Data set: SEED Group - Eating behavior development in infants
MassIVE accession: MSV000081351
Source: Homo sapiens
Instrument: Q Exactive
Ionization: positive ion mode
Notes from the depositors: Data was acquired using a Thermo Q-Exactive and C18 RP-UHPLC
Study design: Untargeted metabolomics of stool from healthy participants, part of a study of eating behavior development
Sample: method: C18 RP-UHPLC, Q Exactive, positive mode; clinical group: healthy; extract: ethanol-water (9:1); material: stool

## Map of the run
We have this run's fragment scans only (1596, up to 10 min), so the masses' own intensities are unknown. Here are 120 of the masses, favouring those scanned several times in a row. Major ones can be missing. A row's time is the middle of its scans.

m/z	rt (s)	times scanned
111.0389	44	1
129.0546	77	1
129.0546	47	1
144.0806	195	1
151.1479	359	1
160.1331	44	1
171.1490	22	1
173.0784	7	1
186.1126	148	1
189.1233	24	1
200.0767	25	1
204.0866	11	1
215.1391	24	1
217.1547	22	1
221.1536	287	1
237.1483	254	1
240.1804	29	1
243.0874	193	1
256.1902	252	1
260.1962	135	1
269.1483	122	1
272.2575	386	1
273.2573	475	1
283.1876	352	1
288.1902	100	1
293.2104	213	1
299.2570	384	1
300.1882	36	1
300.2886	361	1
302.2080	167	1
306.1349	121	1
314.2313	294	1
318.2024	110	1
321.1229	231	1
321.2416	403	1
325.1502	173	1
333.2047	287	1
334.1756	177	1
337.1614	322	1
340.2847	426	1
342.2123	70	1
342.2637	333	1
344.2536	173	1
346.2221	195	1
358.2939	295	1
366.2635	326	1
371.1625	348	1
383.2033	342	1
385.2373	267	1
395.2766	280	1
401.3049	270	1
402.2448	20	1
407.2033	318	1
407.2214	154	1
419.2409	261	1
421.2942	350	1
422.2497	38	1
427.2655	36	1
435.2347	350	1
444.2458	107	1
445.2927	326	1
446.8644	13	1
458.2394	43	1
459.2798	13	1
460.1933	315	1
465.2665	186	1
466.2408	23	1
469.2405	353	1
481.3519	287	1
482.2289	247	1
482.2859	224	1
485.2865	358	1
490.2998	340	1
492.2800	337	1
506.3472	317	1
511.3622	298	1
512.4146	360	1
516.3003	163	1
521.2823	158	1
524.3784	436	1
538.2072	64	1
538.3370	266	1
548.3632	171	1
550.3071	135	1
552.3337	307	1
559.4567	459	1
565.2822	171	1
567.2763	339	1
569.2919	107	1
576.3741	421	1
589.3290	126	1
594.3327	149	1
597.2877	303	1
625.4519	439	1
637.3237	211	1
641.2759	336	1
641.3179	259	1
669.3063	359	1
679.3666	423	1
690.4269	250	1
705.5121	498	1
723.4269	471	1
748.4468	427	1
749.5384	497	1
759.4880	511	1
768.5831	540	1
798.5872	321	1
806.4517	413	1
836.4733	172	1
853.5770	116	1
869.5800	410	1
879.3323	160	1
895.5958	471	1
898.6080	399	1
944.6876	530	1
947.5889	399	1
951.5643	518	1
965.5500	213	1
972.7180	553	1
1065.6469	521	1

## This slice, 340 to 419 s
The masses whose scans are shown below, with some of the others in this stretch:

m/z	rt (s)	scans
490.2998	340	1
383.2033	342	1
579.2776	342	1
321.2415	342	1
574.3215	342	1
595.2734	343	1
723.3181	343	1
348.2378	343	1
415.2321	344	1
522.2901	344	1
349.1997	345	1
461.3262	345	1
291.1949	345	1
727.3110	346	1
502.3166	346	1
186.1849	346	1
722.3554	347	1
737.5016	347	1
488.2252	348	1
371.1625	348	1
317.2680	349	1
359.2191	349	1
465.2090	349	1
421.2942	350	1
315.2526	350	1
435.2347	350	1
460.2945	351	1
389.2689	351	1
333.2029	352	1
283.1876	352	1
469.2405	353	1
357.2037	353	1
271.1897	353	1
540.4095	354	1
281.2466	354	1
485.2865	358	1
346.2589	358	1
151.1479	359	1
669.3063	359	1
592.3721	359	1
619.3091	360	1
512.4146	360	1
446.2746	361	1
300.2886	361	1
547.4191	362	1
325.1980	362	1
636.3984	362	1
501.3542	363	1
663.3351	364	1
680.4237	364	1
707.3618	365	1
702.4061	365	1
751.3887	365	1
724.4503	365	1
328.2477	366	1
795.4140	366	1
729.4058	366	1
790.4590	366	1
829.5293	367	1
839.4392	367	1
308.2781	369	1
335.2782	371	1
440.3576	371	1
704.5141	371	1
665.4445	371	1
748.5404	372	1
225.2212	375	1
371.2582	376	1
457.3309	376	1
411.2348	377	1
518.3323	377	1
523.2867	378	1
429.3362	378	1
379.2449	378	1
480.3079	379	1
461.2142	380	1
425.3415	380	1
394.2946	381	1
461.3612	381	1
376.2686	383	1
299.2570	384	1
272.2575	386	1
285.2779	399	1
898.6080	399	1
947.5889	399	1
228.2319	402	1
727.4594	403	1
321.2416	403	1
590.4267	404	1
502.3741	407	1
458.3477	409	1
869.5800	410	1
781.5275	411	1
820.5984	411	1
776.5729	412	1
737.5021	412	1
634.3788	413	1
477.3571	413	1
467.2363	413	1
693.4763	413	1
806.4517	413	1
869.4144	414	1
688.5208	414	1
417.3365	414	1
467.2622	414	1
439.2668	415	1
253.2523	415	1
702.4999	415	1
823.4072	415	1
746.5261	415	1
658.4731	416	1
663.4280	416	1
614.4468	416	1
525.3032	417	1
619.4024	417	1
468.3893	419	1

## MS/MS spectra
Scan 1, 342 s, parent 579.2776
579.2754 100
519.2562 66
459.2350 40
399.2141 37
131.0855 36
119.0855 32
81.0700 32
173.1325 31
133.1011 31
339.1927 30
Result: Best ion formula, uncertain: C28H44NaO11+. Estimated probability 0.59.
Assigned peaks:
m/z 81.0700 C6H9+
m/z 119.0855 C9H11+
m/z 131.0855 C10H11+
m/z 173.1325 C13H17+
m/z 339.1927 C20H28NaO3+
m/z 399.2141 C22H32NaO5+
m/z 459.2350 C24H36NaO7+
m/z 519.2562 C26H40NaO9+ (C2H4O2 lost)
m/z 579.2754 precursor

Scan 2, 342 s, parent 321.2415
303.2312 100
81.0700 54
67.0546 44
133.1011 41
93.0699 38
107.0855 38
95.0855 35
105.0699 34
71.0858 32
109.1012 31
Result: Losses from the precursor: H2O to 303.2312. Low-mass fragments fit 109.1012 C8H13+, 107.0855 C8H11+, 105.0699 C8H9+, 95.0855 C7H11+, 93.0699 C7H9+, 81.0700 C6H9+, 71.0858 C5H11+, 67.0546 C5H7+. Formula: undetermined. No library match.

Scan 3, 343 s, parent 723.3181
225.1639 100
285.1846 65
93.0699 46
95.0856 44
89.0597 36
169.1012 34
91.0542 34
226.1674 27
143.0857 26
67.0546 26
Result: Best ion formula, uncertain: C34H52NaO15+. Another ion of the same compound would help confirm this. Estimated probability 0.64.
Assigned peaks:
m/z 67.0546 C5H7+
m/z 89.0597 C4H9O2+
m/z 91.0542 C7H7+
m/z 93.0699 C7H9+
m/z 95.0856 C7H11+
m/z 143.0857 C11H11+
m/z 169.1012 C13H13+
m/z 225.1639 C17H21+
m/z 285.1846 C19H25O2+

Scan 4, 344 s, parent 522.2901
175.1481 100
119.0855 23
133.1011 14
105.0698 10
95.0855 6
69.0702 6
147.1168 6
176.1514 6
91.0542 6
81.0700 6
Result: Ion C24H44NO11+, likely [M+NH4]+ of C24H40O11; structure open. Estimated probability 0.77.
Assigned peaks:
m/z 69.0702 C5H9+
m/z 81.0700 C6H9+
m/z 91.0542 C7H7+
m/z 95.0855 C7H11+
m/z 105.0698 C8H9+
m/z 119.0855 C9H11+
m/z 147.1168 C11H15+
m/z 175.1481 C13H19+

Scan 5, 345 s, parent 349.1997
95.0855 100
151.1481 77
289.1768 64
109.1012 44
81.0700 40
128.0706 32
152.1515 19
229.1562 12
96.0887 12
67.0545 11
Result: Low-mass fragments fit 151.1481 C11H19+, 128.0706 C6H10NO2+, 109.1012 C8H13+, 95.0855 C7H11+, 81.0700 C6H9+, 67.0545 C5H7+. Formula: undetermined. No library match.

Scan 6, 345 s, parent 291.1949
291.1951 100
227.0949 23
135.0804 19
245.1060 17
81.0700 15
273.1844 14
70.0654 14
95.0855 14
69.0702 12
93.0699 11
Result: Losses from the precursor: H2O to 273.1844. Low-mass fragments fit 135.0804 C9H11O+, 95.0855 C7H11+, 93.0699 C7H9+, 81.0700 C6H9+, 70.0654 C4H8N+, 69.0702 C5H9+. Commonly read as 70.0654 (proline immonium), though other structures fit. Formula: undetermined. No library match.

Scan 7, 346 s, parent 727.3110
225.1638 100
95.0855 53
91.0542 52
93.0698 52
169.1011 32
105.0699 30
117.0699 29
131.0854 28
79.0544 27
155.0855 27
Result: Low-mass fragments fit 169.1011 C13H13+, 155.0855 C12H11+, 131.0854 C10H11+, 117.0699 C9H9+, 105.0699 C8H9+, 95.0855 C7H11+, 93.0698 C7H9+, 91.0542 C7H7+, 79.0544 C6H7+. Commonly read as 91.0542 (benzyl or tropylium), though other structures fit. Candidate ion formulas, none certain: C42H47O11+ 0.48; C30H51N2O18+ 0.14. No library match.

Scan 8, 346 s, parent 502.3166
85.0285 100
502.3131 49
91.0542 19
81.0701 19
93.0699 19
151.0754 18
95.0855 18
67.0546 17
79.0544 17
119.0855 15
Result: Tentatively the lipid CAR 22:7;O2 (C29H43NO6, [M+H]+). Estimated probability 0.73.
Assigned peaks:
m/z 67.0546 C5H7+
m/z 79.0544 C6H7+
m/z 81.0701 C6H9+
m/z 85.0285 C4H5O2+
m/z 91.0542 C7H7+
m/z 93.0699 C7H9+
m/z 95.0855 C7H11+
m/z 119.0855 C9H11+
m/z 151.0754 C9H11O2+
m/z 502.3131 precursor

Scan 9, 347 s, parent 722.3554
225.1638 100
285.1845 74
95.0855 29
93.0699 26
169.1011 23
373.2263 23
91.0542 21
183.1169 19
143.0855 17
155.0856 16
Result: Low-mass fragments fit 169.1011 C13H13+, 155.0856 C12H11+, 143.0855 C11H11+, 95.0855 C7H11+, 93.0699 C7H9+, 91.0542 C7H7+. Commonly read as 91.0542 (benzyl or tropylium), though other structures fit. Candidate ion formulas, none certain: C33H56NO16+ 0.20; C40H52NO11+ 0.09. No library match.

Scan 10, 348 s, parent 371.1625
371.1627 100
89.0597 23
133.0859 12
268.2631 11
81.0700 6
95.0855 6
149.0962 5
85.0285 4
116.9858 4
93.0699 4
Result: Low-mass fragments fit 149.0962 C10H13O+, 95.0855 C7H11+, 93.0699 C7H9+, 89.0597 C4H9O2+, 85.0285 C4H5O2+, 81.0700 C6H9+. Commonly read as 89.0597 (polyethylene glycol unit), though other structures fit. Formula: undetermined. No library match.

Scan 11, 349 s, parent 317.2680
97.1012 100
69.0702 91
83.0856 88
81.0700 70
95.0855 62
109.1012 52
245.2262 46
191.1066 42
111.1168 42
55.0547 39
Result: [M+H]+ of C18H36O4; probably 9,10-Dihydroxystearic acid, CCCCCCCCC(O)C(O)CCCCCCCC(=O)O or a near isomer. Estimated probability 0.83.
Assigned peaks:
m/z 55.0547 C4H7+
m/z 69.0702 C5H9+
m/z 81.0700 C6H9+
m/z 83.0856 C6H11+
m/z 95.0855 C7H11+
m/z 97.1012 C7H13+
m/z 109.1012 C8H13+
m/z 111.1168 C8H15+
m/z 245.2262 C18H29+

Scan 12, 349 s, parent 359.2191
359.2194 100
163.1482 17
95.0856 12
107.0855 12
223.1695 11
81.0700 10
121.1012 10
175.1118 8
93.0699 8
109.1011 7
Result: Ion C20H32NaO4+, likely [M+Na]+ of C20H32O4; structure open. Estimated probability 0.82.
Assigned peaks:
m/z 81.0700 C6H9+
m/z 93.0699 C7H9+
m/z 95.0856 C7H11+
m/z 107.0855 C8H11+
m/z 109.1011 C8H13+
m/z 163.1482 C12H19+
m/z 175.1118 C12H15O+
m/z 223.1695 C14H23O2+
m/z 359.2194 precursor

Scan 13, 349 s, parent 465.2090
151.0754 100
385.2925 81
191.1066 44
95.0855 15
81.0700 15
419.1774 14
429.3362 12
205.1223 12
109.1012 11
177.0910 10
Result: Low-mass fragments fit 109.1012 C8H13+, 95.0855 C7H11+, 81.0700 C6H9+. Formula: undetermined. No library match.

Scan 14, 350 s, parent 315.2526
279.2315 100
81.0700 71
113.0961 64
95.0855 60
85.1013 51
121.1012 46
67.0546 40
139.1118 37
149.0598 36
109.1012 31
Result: Ion C18H35O4+, likely [M+H]+ of C18H34O4; structure open. Estimated probability 0.90.
Assigned peaks:
m/z 67.0546 C5H7+
m/z 81.0700 C6H9+
m/z 85.1013 C6H13+
m/z 95.0855 C7H11+
m/z 109.1012 C8H13+
m/z 113.0961 C7H13O+
m/z 139.1118 C9H15O+
m/z 279.2315 C18H31O2+ (2 H2O lost)

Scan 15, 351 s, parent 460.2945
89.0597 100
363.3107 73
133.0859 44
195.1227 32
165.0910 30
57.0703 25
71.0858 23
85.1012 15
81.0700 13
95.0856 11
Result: [M+NH4]+ of C20H42O8S; a weak lead is CCCCCCCCCCCCOCCOCCOCCOCCOS(=O)(=O)O or something close to it. Estimated probability 0.53.
Assigned peaks:
m/z 57.0703 C4H9+
m/z 71.0858 C5H11+
m/z 81.0700 C6H9+
m/z 85.1012 C6H13+
m/z 89.0597 C4H9O2+
m/z 95.0856 C7H11+
m/z 165.0910 C10H13O2+
m/z 195.1227 C8H19O5+
m/z 363.3107 C20H43O5+ (H3NO3S lost)

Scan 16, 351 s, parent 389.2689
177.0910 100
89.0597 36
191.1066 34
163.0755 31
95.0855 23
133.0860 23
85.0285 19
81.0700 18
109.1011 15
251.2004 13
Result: Best ion formula, uncertain: C24H37O4+. Estimated probability 0.53.
Assigned peaks:
m/z 81.0700 C6H9+
m/z 85.0285 C4H5O2+
m/z 95.0855 C7H11+
m/z 109.1011 C8H13+
m/z 163.0755 C10H11O2+
m/z 177.0910 C11H13O2+
m/z 191.1066 C12H15O2+
m/z 251.2004 C16H27O2+

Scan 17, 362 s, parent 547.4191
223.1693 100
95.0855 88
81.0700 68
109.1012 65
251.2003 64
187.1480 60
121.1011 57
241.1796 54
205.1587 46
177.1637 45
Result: Low-mass fragments fit 109.1012 C8H13+, 95.0855 C7H11+, 81.0700 C6H9+. Formula: undetermined. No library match.

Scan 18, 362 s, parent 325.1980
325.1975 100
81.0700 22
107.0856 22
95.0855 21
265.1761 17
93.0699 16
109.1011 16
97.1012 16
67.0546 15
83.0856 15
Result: Losses from the precursor: C2H4O2 to 265.1761. Low-mass fragments fit 109.1011 C8H13+, 107.0856 C8H11+, 97.1012 C7H13+, 95.0855 C7H11+, 93.0699 C7H9+, 83.0856 C6H11+, 81.0700 C6H9+, 67.0546 C5H7+. Formula: undetermined. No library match.

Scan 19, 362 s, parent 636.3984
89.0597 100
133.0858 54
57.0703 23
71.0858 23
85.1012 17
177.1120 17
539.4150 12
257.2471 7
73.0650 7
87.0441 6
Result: Ion C28H62NO12S+, likely [M+NH4]+ of C28H58O12S; structure open. Estimated probability 0.82. Class: Organic sulfuric acids and derivatives.
Structure candidates for C28H58O12S [M+NH4]+, most likely first:
CCCCCCCCCCCCOCCOCCOCCOCCOCCOCCOCCOCCOS(=O)(=O)O: 0.50
none of these: 0.50
Assigned peaks:
m/z 57.0703 C4H9+
m/z 71.0858 C5H11+
m/z 73.0650 C4H9O+
m/z 85.1012 C6H13+
m/z 87.0441 C4H7O2+
m/z 89.0597 C4H9O2+
m/z 177.1120 C8H17O4+
m/z 257.2471 C16H33O2+
m/z 539.4150 C28H59O9+ (H3NO3S lost)

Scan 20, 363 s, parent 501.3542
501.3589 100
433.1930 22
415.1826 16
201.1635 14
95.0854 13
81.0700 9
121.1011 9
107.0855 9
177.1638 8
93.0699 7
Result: Low-mass fragments fit 107.0855 C8H11+, 95.0854 C7H11+, 93.0699 C7H9+, 81.0700 C6H9+. Formula: undetermined. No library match.

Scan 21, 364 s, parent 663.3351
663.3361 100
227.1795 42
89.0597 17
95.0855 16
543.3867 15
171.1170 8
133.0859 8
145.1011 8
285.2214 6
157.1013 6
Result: Appears at about the same time as scan 19, and together they fit one molecule, C28H58O12S, as [M+NH4]+ there and [M+2Na-H]+ here. From this scan alone: Low-mass fragments fit 171.1170 C13H15+, 157.1013 C12H13+, 145.1011 C11H13+, 95.0855 C7H11+, 89.0597 C4H9O2+. Commonly read as 89.0597 (polyethylene glycol unit), though other structures fit. Candidate ion formulas, none certain: C35H51O12+ 0.36. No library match.

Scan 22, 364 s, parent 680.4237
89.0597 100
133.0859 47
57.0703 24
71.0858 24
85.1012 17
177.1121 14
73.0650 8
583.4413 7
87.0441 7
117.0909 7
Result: [M+NH4]+ of C30H62O13S; a weak lead is CCCCCCCCCCCCOCCOCCOCCOCCOCCOCCOCCOCCOCCOS(=O)(=O)O or something close to it. Estimated probability 0.56.
Assigned peaks:
m/z 57.0703 C4H9+
m/z 71.0858 C5H11+
m/z 73.0650 C4H9O+
m/z 85.1012 C6H13+
m/z 87.0441 C4H7O2+
m/z 89.0597 C4H9O2+
m/z 117.0909 C6H13O2+
m/z 177.1121 C8H17O4+
m/z 583.4413 C30H63O10+ (H3NO3S lost)

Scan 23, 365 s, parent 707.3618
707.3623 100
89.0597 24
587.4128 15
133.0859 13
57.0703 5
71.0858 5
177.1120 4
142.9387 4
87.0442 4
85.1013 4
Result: Comes out with scan 22, and together they fit one molecule, C30H62O13S, as [M+NH4]+ there and [M+2Na-H]+ here. Without that clue: Low-mass fragments fit 89.0597 C4H9O2+, 87.0442 C4H7O2+, 85.1013 C6H13+, 71.0858 C5H11+, 57.0703 C4H9+. Commonly read as 89.0597 (polyethylene glycol unit), though other structures fit. Formula: undetermined. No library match.

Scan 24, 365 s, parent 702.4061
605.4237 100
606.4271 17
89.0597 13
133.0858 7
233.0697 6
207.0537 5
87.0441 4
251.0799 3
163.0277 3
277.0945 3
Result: Best ion formula, uncertain: C30H65NNaO13S+. Another ion of the same compound would help confirm this. Estimated probability 0.67.
Assigned peaks:
m/z 89.0597 C4H9O2+
m/z 605.4237 C30H62NaO10+ (H3NO3S lost)

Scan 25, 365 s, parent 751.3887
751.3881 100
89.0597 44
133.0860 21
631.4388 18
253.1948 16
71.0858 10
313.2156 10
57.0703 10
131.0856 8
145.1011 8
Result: Low-mass fragments fit 145.1011 C11H13+, 131.0856 C10H11+, 89.0597 C4H9O2+, 71.0858 C5H11+, 57.0703 C4H9+. Commonly read as 89.0597 (polyethylene glycol unit), though other structures fit. Formula: undetermined. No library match.

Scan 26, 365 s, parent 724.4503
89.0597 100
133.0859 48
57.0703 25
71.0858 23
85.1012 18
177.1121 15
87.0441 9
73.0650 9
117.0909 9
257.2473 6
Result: [M+NH4]+ of C32H66O14S; a weak lead is CCCCCCCCCCCCOCCOCCOCCOCCOCCOCCOCCOCCOCCOCCOS(=O)(=O)O or something close to it. Estimated probability 0.61. Class: Organic sulfuric acids and derivatives.
Assigned peaks:
m/z 57.0703 C4H9+
m/z 71.0858 C5H11+
m/z 73.0650 C4H9O+
m/z 85.1012 C6H13+
m/z 87.0441 C4H7O2+
m/z 89.0597 C4H9O2+
m/z 117.0909 C6H13O2+
m/z 177.1121 C8H17O4+
m/z 257.2473 C16H33O2+

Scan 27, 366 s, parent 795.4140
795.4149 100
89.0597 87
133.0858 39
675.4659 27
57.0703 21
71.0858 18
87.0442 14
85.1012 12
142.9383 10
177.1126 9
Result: Low-mass fragments fit 89.0597 C4H9O2+, 87.0442 C4H7O2+, 85.1012 C6H13+, 71.0858 C5H11+, 57.0703 C4H9+. Commonly read as 89.0597 (polyethylene glycol unit), though other structures fit. Formula: undetermined. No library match.

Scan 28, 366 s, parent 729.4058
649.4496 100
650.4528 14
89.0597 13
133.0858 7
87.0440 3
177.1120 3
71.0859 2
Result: Elutes with scan 26, and together they fit one molecule, C32H66O14S, as [M+NH4]+ there and [M+Na]+ here. [M+Na]+ of C32H66O14S; a weak lead is CCCCCCCCCCCCOCCOCCOCCOCCOCCOCCOCCOCCOCCOCCOS(=O)(=O)O or something close to it. Estimated probability 0.68.
Assigned peaks:
m/z 89.0597 C4H9O2+
m/z 649.4496 C32H66NaO11+ (SO3 lost)

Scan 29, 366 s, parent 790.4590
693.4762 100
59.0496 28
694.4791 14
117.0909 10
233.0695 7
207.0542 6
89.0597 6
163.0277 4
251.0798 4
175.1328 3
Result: Low-mass fragments fit 89.0597 C4H9O2+, 59.0496 C3H7O+. Formula: undetermined. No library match.

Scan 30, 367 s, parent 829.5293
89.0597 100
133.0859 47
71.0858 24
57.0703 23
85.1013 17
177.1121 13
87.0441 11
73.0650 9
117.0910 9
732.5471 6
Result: Low-mass fragments fit 117.0910 C6H13O2+, 89.0597 C4H9O2+, 87.0441 C4H7O2+, 85.1013 C6H13+, 73.0650 C4H9O+, 71.0858 C5H11+, 57.0703 C4H9+. Commonly read as 89.0597 (polyethylene glycol unit), though other structures fit. Formula: undetermined. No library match.

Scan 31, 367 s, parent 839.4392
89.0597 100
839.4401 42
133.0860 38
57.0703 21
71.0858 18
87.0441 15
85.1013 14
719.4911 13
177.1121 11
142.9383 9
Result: Low-mass fragments fit 89.0597 C4H9O2+, 87.0441 C4H7O2+, 85.1013 C6H13+, 71.0858 C5H11+, 57.0703 C4H9+. Commonly read as 89.0597 (polyethylene glycol unit), though other structures fit. Formula: undetermined. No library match.

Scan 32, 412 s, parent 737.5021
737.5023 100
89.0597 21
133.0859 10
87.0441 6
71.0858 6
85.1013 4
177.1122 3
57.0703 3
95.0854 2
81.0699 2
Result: Ion C36H74NaO13+, likely [M+Na]+ of C36H74O13; structure open. Another ion of the same compound would help confirm this. Estimated probability 0.75.
Assigned peaks:
m/z 57.0703 C4H9+
m/z 71.0858 C5H11+
m/z 81.0699 C6H9+
m/z 85.1013 C6H13+
m/z 87.0441 C4H7O2+
m/z 89.0597 C4H9O2+
m/z 95.0854 C7H11+
m/z 177.1122 C8H17O4+
m/z 737.5023 precursor

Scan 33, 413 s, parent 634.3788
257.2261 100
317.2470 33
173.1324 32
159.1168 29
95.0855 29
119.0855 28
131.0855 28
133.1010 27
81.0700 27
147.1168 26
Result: Candidate ion formulas, none certain: C31H56NO12+ 0.57. Under C31H56NO12+: assigned ions: 317.2470 C21H33O2+, 257.2261 C19H29+, 173.1324 C13H17+, 159.1168 C12H15+, 147.1168 C11H15+, 131.0855 C10H11+, 119.0855 C9H11+, 95.0855 C7H11+, 81.0700 C6H9+. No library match.

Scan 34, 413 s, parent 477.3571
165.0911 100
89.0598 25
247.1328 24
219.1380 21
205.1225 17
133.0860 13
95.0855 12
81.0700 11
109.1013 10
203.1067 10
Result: Ion C29H49O5+, likely [M+H]+ of C29H48O5; structure open. Another ion of the same compound would help confirm this. Estimated probability 0.71.
Assigned peaks:
m/z 81.0700 C6H9+
m/z 95.0855 C7H11+
m/z 109.1013 C8H13+
m/z 165.0911 C10H13O2+
m/z 203.1067 C13H15O2+
m/z 205.1225 C13H17O2+
m/z 219.1380 C14H19O2+
m/z 247.1328 C15H19O3+

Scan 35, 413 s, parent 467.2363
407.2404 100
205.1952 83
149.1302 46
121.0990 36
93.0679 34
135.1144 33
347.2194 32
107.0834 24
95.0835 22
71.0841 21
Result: Best ion formula, uncertain: C19H41NaO9P+. Another ion of the same compound would help confirm this. Estimated probability 0.52.
Assigned peaks:
m/z 205.1952 C15H25+

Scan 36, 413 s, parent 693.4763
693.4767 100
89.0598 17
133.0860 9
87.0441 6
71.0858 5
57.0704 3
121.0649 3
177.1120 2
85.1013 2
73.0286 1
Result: Candidate ion formulas, none certain: C36H69O12+ 0.55. Top candidate: [M+H]+ of C36H68O12. Under C36H69O12+: peaks explained: 177.1120 C8H17O4+, 121.0649 C8H9O+, 89.0598 C4H9O2+, 87.0441 C4H7O2+, 85.1013 C6H13+, 73.0286 C3H5O2+, 71.0858 C5H11+, 57.0704 C4H9+. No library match.

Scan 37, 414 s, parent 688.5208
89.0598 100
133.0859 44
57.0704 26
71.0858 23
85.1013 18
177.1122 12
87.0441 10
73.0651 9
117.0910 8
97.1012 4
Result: [M+NH4]+ of C34H70O12; a weak lead is CCCCCCCCCCCCOCCOCCOCCOCCOCCOCCOCCOCCOCCOCCOCCO or something close to it. Estimated probability 0.57.
Assigned peaks:
m/z 57.0704 C4H9+
m/z 71.0858 C5H11+
m/z 73.0651 C4H9O+
m/z 85.1013 C6H13+
m/z 87.0441 C4H7O2+
m/z 89.0598 C4H9O2+
m/z 117.0910 C6H13O2+
m/z 177.1122 C8H17O4+

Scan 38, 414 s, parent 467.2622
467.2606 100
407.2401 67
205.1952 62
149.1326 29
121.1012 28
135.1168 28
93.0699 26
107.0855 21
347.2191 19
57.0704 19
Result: Ion C23H40NaO8+, likely [M+Na]+ of C23H40O8; structure open. Estimated probability 0.78.
Assigned peaks:
m/z 57.0704 C4H9+
m/z 93.0699 C7H9+
m/z 107.0855 C8H11+
m/z 135.1168 C10H15+
m/z 149.1326 C11H17+
m/z 205.1952 C15H25+
m/z 347.2191 C19H32NaO4+
m/z 407.2401 C21H36NaO6+ (C2H4O2 lost)
m/z 467.2606 precursor

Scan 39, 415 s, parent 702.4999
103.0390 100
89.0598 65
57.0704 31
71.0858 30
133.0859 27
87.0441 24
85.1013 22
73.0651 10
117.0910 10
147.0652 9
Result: [M+NH4]+ of C34H68O13; a weak lead is CCCCCCCCCCCCOCCOCCOCCOCCOCCOCCOCCOCCOCCOCCOCC(=O)O or something close to it. Estimated probability 0.54.
Assigned peaks:
m/z 57.0704 C4H9+
m/z 71.0858 C5H11+
m/z 73.0651 C4H9O+
m/z 85.1013 C6H13+
m/z 87.0441 C4H7O2+
m/z 89.0598 C4H9O2+
m/z 103.0390 C4H7O3+
m/z 117.0910 C6H13O2+
m/z 147.0652 C6H11O4+

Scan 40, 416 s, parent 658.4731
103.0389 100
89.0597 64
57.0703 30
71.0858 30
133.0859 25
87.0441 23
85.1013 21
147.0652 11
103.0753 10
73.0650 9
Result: [M+NH4]+ of C32H64O12; a weak lead is CCCCCCCCCCCCOCCOCCOCCOCCOCCOCCOCCOCCOCCOCC(=O)O or something close to it. Estimated probability 0.69.
Assigned peaks:
m/z 57.0703 C4H9+
m/z 71.0858 C5H11+
m/z 73.0650 C4H9O+
m/z 85.1013 C6H13+
m/z 87.0441 C4H7O2+
m/z 89.0597 C4H9O2+
m/z 103.0389 C4H7O3+
m/z 103.0753 C5H11O2+
m/z 147.0652 C6H11O4+

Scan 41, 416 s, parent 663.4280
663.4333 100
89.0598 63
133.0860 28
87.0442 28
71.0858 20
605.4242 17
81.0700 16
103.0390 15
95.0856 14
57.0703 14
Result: Appears at about the same time as scan 40, and together they fit one molecule, C32H64O12, as [M+NH4]+ there and [M+Na]+ here. Going by this scan only: Low-mass fragments fit 103.0390 C4H7O3+, 95.0856 C7H11+, 89.0598 C4H9O2+, 87.0442 C4H7O2+, 81.0700 C6H9+, 71.0858 C5H11+, 57.0703 C4H9+. Commonly read as 89.0598 (polyethylene glycol unit), though other structures fit. Candidate ion formulas, none certain: C34H63O12+ 0.19. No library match.

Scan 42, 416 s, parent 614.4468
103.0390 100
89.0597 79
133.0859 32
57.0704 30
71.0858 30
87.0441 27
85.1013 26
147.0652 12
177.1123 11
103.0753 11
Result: [M+NH4]+ of C30H60O11; probably CCCCCCCCCCCCOCCOCCOCCOCCOCCOCCOCCOCCOCC(=O)O or a near isomer. Estimated probability 0.72.
Assigned peaks:
m/z 57.0704 C4H9+
m/z 71.0858 C5H11+
m/z 85.1013 C6H13+
m/z 87.0441 C4H7O2+
m/z 89.0597 C4H9O2+
m/z 103.0390 C4H7O3+
m/z 103.0753 C5H11O2+
m/z 147.0652 C6H11O4+
m/z 177.1123 C8H17O4+

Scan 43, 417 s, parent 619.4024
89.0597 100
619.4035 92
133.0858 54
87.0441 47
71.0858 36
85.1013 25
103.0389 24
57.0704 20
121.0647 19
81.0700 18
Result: Appears at about the same time as scan 42, and together they fit one molecule, C30H60O11, as [M+NH4]+ there and [M+Na]+ here. [M+Na]+ of C30H60O11; a weak lead is CCCCCCCCCCCCOCCOCCOCCOCCOCCOCCOCCOCCOCC(=O)O or something close to it. Another ion of the same compound would help confirm this. Estimated probability 0.68.
Assigned peaks:
m/z 57.0704 C4H9+
m/z 71.0858 C5H11+
m/z 81.0700 C6H9+
m/z 85.1013 C6H13+
m/z 87.0441 C4H7O2+
m/z 89.0597 C4H9O2+
m/z 103.0389 C4H7O3+
m/z 121.0647 C8H9O+
m/z 619.4035 precursor

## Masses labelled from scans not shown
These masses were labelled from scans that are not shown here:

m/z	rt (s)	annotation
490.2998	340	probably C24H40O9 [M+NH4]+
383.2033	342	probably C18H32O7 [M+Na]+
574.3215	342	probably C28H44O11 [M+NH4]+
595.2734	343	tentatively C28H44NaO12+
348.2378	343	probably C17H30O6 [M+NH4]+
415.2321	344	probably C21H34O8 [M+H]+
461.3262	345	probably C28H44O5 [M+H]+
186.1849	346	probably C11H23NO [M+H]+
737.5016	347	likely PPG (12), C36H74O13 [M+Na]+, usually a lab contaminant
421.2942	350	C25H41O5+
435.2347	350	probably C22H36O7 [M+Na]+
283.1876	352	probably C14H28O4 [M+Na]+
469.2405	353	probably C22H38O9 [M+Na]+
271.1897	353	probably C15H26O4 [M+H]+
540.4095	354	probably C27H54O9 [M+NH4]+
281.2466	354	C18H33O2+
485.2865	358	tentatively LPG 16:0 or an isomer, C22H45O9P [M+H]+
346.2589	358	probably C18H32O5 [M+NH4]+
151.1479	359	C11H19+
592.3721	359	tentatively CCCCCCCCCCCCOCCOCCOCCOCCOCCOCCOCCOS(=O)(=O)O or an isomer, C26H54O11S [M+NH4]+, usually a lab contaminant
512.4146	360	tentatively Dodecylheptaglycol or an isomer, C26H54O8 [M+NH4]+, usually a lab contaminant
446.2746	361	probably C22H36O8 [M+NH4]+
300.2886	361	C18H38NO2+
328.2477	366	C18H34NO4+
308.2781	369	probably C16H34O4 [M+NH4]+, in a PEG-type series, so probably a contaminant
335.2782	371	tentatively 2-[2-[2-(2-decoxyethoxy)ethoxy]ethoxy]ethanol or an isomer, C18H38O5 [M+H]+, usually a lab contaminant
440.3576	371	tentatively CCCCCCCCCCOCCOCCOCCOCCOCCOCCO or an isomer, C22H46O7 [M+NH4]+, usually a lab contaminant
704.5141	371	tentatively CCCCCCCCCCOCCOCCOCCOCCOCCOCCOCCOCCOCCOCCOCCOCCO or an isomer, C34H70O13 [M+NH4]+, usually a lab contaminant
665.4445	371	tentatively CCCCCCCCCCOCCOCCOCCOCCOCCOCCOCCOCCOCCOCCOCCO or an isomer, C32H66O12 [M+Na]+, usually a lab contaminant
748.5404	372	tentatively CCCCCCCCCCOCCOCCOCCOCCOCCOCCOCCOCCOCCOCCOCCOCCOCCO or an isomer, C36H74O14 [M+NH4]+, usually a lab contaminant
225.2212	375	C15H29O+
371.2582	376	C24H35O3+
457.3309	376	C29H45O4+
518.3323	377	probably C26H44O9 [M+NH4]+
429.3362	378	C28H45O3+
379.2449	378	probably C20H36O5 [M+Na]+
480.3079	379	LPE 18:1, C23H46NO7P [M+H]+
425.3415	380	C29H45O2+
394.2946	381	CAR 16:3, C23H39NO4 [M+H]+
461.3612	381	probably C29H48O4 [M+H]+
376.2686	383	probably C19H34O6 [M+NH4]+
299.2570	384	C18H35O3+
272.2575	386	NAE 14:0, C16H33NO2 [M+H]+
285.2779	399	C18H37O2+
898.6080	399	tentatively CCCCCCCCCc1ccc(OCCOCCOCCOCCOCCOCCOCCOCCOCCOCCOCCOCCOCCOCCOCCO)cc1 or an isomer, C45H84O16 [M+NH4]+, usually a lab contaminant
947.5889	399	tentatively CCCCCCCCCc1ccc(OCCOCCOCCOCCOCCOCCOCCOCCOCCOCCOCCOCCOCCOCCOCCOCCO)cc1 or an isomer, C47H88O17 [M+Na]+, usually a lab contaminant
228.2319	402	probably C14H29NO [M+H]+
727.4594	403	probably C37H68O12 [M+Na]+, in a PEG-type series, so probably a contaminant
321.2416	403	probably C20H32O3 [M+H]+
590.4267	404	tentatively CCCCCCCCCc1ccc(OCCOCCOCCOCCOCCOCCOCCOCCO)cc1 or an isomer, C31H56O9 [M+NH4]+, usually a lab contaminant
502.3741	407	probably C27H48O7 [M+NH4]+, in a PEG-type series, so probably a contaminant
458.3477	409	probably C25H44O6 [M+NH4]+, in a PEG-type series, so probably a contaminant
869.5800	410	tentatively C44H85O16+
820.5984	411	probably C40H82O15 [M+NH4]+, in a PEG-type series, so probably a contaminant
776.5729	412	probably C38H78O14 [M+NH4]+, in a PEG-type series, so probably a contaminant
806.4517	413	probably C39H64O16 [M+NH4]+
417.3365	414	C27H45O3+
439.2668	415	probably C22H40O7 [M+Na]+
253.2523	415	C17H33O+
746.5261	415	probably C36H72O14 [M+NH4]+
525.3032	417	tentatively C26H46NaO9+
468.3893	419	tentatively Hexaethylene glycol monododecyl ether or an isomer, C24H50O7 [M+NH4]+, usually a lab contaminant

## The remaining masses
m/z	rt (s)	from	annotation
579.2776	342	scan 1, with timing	probably [M+Na]+ of the molecule that gives 574.3215 (C28H44O11)
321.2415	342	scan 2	unknown
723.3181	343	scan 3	tentatively C34H52NaO15+
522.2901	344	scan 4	probably C24H40O11 [M+NH4]+
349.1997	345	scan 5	unknown
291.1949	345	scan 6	unknown
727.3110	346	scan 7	unknown
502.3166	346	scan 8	tentatively CAR 22:7;O2, C29H43NO6 [M+H]+
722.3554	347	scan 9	unknown
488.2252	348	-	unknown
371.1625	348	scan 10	unknown
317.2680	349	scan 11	likely 9,10-Dihydroxystearic acid or an isomer, C18H36O4 [M+H]+
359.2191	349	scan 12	probably C20H32O4 [M+Na]+
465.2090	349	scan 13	unknown
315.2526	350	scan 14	probably C18H34O4 [M+H]+
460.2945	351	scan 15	tentatively CCCCCCCCCCCCOCCOCCOCCOCCOS(=O)(=O)O or an isomer, C20H42O8S [M+NH4]+, usually a lab contaminant
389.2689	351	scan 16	tentatively C24H37O4+
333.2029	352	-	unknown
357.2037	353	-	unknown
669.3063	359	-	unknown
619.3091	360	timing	probably [M+2Na-H]+ of the molecule that gives 592.3721 (tentatively CCCCCCCCCCCCOCCOCCOCCOCCOCCOCCOCCOS(=O)(=O)O or an isomer), usually a lab contaminant
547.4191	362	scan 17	unknown
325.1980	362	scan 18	unknown
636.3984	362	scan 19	probably C28H58O12S [M+NH4]+
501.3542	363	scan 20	unknown
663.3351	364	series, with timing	probably [M+2Na-H]+ of the molecule that gives 636.3984 (C28H58O12S)
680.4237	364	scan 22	tentatively CCCCCCCCCCCCOCCOCCOCCOCCOCCOCCOCCOCCOCCOS(=O)(=O)O or an isomer, C30H62O13S [M+NH4]+, usually a lab contaminant
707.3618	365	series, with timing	probably [M+2Na-H]+ of the molecule that gives 680.4237 (C30H62O13S), usually a lab contaminant
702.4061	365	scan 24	tentatively C30H65NNaO13S+
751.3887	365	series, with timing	probably [M+2Na-H]+ of the molecule that gives 724.4503 (C32H66O14S), usually a lab contaminant
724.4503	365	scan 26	tentatively CCCCCCCCCCCCOCCOCCOCCOCCOCCOCCOCCOCCOCCOCCOS(=O)(=O)O or an isomer, C32H66O14S [M+NH4]+, usually a lab contaminant
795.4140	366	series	likely a PEG-type polymer or detergent, in a series 44.026 Da apart in neutral mass
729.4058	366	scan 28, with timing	probably [M+Na]+ of the molecule that gives 724.4503 (C32H66O14S), usually a lab contaminant
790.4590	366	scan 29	unknown
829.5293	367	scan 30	unknown
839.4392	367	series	likely a PEG-type polymer or detergent, in a series 44.026 Da apart in neutral mass
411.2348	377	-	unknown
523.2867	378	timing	probably [M+Na]+ of the molecule that gives 518.3323 (C26H44O9)
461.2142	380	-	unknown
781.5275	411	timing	probably [M+Na]+ of the molecule that gives 776.5729 (C38H78O14), in a PEG-type series, so probably a contaminant
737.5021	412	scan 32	probably C36H74O13 [M+Na]+
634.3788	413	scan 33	unknown
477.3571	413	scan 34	probably C29H48O5 [M+H]+
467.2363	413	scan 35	tentatively C19H41NaO9P+
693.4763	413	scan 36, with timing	probably [M+Na]+ of the molecule that gives 688.5208 (C34H70O12), usually a lab contaminant
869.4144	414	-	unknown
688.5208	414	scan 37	tentatively CCCCCCCCCCCCOCCOCCOCCOCCOCCOCCOCCOCCOCCOCCOCCO or an isomer, C34H70O12 [M+NH4]+, usually a lab contaminant
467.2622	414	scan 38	probably C23H40O8 [M+Na]+
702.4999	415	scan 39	tentatively CCCCCCCCCCCCOCCOCCOCCOCCOCCOCCOCCOCCOCCOCCOCC(=O)O or an isomer, C34H68O13 [M+NH4]+, usually a lab contaminant
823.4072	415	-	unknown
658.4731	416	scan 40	tentatively CCCCCCCCCCCCOCCOCCOCCOCCOCCOCCOCCOCCOCCOCC(=O)O or an isomer, C32H64O12 [M+NH4]+, usually a lab contaminant
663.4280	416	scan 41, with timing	probably [M+Na]+ of the molecule that gives 658.4731 (C32H64O12), usually a lab contaminant
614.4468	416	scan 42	likely CCCCCCCCCCCCOCCOCCOCCOCCOCCOCCOCCOCCOCC(=O)O or an isomer, C30H60O11 [M+NH4]+, usually a lab contaminant
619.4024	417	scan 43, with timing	probably [M+Na]+ of the molecule that gives 614.4468 (likely CCCCCCCCCCCCOCCOCCOCCOCCOCCOCCOCCOCCOCC(=O)O or an isomer), usually a lab contaminant

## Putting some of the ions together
- At 342 s, 2 masses probably come from one molecule, C28H44O11: 574.3215 [M+NH4]+ and 579.2776 [M+Na]+.
- At 359 s, 2 masses probably come from one molecule, tentatively CCCCCCCCCCCCOCCOCCOCCOCCOCCOCCOCCOS(=O)(=O)O or an isomer (C26H54O11S), usually a lab contaminant: 592.3721 [M+NH4]+ and 619.3091 [M+2Na-H]+.
- At 362 s, 2 masses probably come from one molecule, C28H58O12S: 636.3984 [M+NH4]+ and 663.3351 [M+2Na-H]+.
- At 364 s, 2 masses probably come from one molecule, tentatively CCCCCCCCCCCCOCCOCCOCCOCCOCCOCCOCCOCCOCCOS(=O)(=O)O or an isomer (C30H62O13S), usually a lab contaminant: 680.4237 [M+NH4]+ and 707.3618 [M+2Na-H]+.
- At 365 s, 3 masses probably come from one molecule, tentatively CCCCCCCCCCCCOCCOCCOCCOCCOCCOCCOCCOCCOCCOCCOS(=O)(=O)O or an isomer (C32H66O14S), usually a lab contaminant: 724.4503 [M+NH4]+, 729.4058 [M+Na]+ and 751.3887 [M+2Na-H]+.
- At 377 s, 2 masses probably come from one molecule, C26H44O9: 518.3323 [M+NH4]+ and 523.2867 [M+Na]+.
- At 412 s, 2 masses probably come from one molecule, C38H78O14, in a PEG-type series, so probably a contaminant: 776.5729 [M+NH4]+ and 781.5275 [M+Na]+.
- At 414 s, 2 masses probably come from one molecule, tentatively CCCCCCCCCCCCOCCOCCOCCOCCOCCOCCOCCOCCOCCOCCOCCO or an isomer (C34H70O12), usually a lab contaminant: 688.5208 [M+NH4]+ and 693.4763 [M+Na]+.
- At 416 s, 2 masses probably come from one molecule, tentatively CCCCCCCCCCCCOCCOCCOCCOCCOCCOCCOCCOCCOCCOCC(=O)O or an isomer (C32H64O12), usually a lab contaminant: 658.4731 [M+NH4]+ and 663.4280 [M+Na]+.
- At 416 s, 2 masses probably come from one molecule, likely CCCCCCCCCCCCOCCOCCOCCOCCOCCOCCOCCOCCOCC(=O)O or an isomer (C30H60O11), usually a lab contaminant: 614.4468 [M+NH4]+ and 619.4024 [M+Na]+.